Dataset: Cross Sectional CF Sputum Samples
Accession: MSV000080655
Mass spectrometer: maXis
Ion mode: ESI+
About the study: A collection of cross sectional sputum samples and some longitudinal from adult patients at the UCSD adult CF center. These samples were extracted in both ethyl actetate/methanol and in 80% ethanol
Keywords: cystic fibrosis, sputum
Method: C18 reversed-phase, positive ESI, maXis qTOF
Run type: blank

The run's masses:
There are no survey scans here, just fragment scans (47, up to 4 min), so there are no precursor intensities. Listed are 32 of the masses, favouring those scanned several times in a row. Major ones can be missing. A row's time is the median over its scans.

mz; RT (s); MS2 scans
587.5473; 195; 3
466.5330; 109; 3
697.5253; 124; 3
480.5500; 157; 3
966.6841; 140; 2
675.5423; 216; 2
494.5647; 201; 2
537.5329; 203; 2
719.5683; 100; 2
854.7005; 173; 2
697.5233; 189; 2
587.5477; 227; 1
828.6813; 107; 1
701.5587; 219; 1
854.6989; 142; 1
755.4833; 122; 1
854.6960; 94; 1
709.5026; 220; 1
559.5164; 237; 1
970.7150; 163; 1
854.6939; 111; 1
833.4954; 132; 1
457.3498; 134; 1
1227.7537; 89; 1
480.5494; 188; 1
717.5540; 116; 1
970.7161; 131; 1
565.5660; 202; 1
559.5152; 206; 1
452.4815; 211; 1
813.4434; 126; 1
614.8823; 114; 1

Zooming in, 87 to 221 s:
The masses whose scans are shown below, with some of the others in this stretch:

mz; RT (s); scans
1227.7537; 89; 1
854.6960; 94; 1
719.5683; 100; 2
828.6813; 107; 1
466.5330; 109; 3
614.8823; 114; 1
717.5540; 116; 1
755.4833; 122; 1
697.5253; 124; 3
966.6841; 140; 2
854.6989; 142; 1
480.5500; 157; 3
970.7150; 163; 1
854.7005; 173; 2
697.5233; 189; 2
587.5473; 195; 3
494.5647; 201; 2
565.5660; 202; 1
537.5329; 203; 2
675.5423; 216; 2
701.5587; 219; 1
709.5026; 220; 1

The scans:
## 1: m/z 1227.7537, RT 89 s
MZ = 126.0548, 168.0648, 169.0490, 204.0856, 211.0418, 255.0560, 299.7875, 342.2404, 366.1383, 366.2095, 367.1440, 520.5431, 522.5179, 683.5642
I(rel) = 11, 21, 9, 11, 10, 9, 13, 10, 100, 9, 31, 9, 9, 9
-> Tentative composition C60H111N2O23+. Confidence 0.75. Class: Sphingolipids.
Annotated peaks: 366.1383 C14H24NO10+; 204.0856 C8H14NO5+; 169.0490 C8H9O4+; 168.0648 C8H10NO3+; 126.0548 C6H8NO2+
Structure candidates for C60H110N2O23 [M+H]+, most likely first: Gb4Cer d18:1/16:0, CCCCCCCCCCCCCC=CC(O)C(COC1OC(CO)C(OC2OC(CO)C(OC3OC(CO)C(O)C(OC4OC(CO)C(O)C(O)C4NC(C)=O)C3O)C(O)C2O)C(O)C1O)NC(=O)CCCCCCCCCCCCCCC, p=0.19; iGb4Cer d18:0/16:1, CCCCCCC=CCCCCCCCC(=O)NC(COC1OC(CO)C(OC2OC(CO)C(O)C(OC3OC(CO)C(O)C(OC4OC(CO)C(O)C(O)C4NC(C)=O)C3O)C2O)C(O)C1O)C(O)CCCCCCCCCCCCCCC, p=0.10; GA1 d18:1/16:0, CCCCCCCCCCCCCC=CC(O)C(COC1OC(CO)C(OC2OC(CO)C(OC3OC(CO)C(O)C(OC4OC(CO)C(O)C(O)C4O)C3NC(C)=O)C(O)C2O)C(O)C1O)NC(=O)CCCCCCCCCCCCCCC, p=0.06; GA1 d18:0/32:6, CCCCCCCCCC=CCCCCC(=O)NC(COC1OC(CO)C(OC2OC(CO)C(OC3OC(CO)C(O)C(OC4OC(CO)C(O)C(O)C4O)C3NC(C)=O)C(O)C2O)C(O)C1O)C(O)CCCCCCCCCCCCCCC, p=0.04; something else, p=0.61

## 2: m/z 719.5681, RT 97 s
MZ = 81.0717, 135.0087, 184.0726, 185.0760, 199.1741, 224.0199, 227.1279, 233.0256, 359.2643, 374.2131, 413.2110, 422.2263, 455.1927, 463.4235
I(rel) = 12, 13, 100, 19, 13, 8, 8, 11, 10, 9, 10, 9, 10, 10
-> A weak lead: SM 34:1;O3, C39H79N2O7P, [M+H]+. Confidence 0.58.
Annotated peaks: 463.4235 C29H55N2O2+; 227.1279 C12H19O4+; 184.0726 C5H15NO4P+

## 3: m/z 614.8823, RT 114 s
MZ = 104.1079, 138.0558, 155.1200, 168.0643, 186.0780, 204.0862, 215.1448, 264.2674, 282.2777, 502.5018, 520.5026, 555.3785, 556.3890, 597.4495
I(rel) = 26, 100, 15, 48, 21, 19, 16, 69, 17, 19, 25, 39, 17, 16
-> Low-mass fragments fit 138.0558 C7H8NO2+, 104.1079 C5H14NO+. Possible markers: 104.1079 (choline).

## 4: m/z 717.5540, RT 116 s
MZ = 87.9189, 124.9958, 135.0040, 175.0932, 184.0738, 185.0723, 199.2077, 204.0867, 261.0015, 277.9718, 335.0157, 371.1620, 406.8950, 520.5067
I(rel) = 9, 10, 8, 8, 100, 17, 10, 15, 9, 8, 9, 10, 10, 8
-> C39H78N2O7P+; most likely C39H77N2O7P as [M+H]+. No structure assigned. Confidence 0.75.
Annotated peaks: 520.5067 C34H66NO2+; 184.0738 C5H15NO4P+

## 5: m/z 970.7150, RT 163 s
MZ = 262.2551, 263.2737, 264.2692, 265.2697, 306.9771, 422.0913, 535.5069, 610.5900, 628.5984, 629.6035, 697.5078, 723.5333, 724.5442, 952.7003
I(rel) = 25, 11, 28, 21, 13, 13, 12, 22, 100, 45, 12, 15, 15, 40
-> Probably Hex2Cer 42:3;O2, C54H99NO13, as [M+H]+. Confidence 0.88.
Annotated peaks: 724.5442 C42H76O9+•; 697.5078 C36H73O12+; 610.5900 C42H76NO+; 535.5069 C35H67O3+; 422.0913 C15H20NO13+; 264.2692 C18H34N+; 263.2737 C19H35+

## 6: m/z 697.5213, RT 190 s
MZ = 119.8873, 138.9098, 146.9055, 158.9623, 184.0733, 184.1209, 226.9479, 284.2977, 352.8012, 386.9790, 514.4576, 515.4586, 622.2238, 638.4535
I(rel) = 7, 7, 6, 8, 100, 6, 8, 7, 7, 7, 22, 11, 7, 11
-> Tentative composition C37H75N2NaO6P+. This ion alone may not settle the call. Confidence 0.66.
Annotated peaks: 638.4535 C34H66NNaO6P+ (loss of C3H9N); 514.4576 C32H61NNaO2+

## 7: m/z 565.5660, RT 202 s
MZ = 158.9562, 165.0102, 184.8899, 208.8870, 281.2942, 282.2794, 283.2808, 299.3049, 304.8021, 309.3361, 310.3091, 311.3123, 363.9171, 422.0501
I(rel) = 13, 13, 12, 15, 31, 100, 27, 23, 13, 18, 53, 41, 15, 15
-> Tentative composition C36H73N2O2+. Some main peaks are unassigned, so the spectrum may be mixed.

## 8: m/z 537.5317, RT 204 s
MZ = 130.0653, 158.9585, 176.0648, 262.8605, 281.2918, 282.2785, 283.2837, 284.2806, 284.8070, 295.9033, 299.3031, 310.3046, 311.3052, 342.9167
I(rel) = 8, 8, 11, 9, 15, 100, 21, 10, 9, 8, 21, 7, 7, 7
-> Tentative composition C34H69N2O2+. A better scan would help confirm this. Confidence 0.78.
Annotated peaks: 311.3052 C19H39N2O+; 282.2785 C18H36NO+
Structure candidates for C34H68N2O2 [M+H]+, most likely first: N-[2-(hexadecanoylamino)ethyl]hexadecanamide, CCCCCCCCCCCCCCCC(=O)NCCNC(=O)CCCCCCCCCCCCCCC, p=0.21; 2-hexyl-N-[2-(2-hexyldecanoylamino)ethyl]decanamide, CCCCCCCCC(CCCCCC)C(=O)NCCNC(=O)C(CCCCCC)CCCCCCCC, p=0.03; something else, p=0.76

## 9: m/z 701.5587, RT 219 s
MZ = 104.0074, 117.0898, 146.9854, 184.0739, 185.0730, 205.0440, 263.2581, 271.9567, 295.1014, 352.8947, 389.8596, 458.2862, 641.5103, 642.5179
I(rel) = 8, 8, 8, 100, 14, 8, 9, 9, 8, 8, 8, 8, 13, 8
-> Probably SM 34:2;O2, C39H77N2O6P, as [M+H]+. Confidence 0.75.
Annotated peaks: 642.5179 C37H73NO5P+ (loss of C2H5NO); 184.0739 C5H15NO4P+

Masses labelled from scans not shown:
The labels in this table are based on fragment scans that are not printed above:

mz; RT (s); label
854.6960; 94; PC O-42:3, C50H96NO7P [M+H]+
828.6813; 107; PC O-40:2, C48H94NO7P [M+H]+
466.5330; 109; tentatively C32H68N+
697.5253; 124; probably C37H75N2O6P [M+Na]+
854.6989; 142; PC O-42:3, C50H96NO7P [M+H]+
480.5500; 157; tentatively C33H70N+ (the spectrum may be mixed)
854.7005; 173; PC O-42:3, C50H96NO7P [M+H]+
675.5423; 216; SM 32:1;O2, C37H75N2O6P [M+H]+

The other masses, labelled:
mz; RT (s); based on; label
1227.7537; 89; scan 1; tentatively C60H111N2O23+
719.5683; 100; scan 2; tentatively SM 34:1;O3, C39H79N2O7P [M+H]+
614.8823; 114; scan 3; unassigned
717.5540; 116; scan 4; probably C39H77N2O7P [M+H]+
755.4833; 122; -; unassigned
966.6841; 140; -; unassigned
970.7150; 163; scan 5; likely Hex2Cer 42:3;O2, C54H99NO13 [M+H]+
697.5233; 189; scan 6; tentatively C37H75N2NaO6P+
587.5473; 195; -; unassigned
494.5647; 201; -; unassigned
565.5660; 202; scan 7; tentatively C36H73N2O2+ (the spectrum may be mixed)
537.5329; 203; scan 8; tentatively C34H69N2O2+
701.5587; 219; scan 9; likely SM 34:2;O2, C39H77N2O6P [M+H]+
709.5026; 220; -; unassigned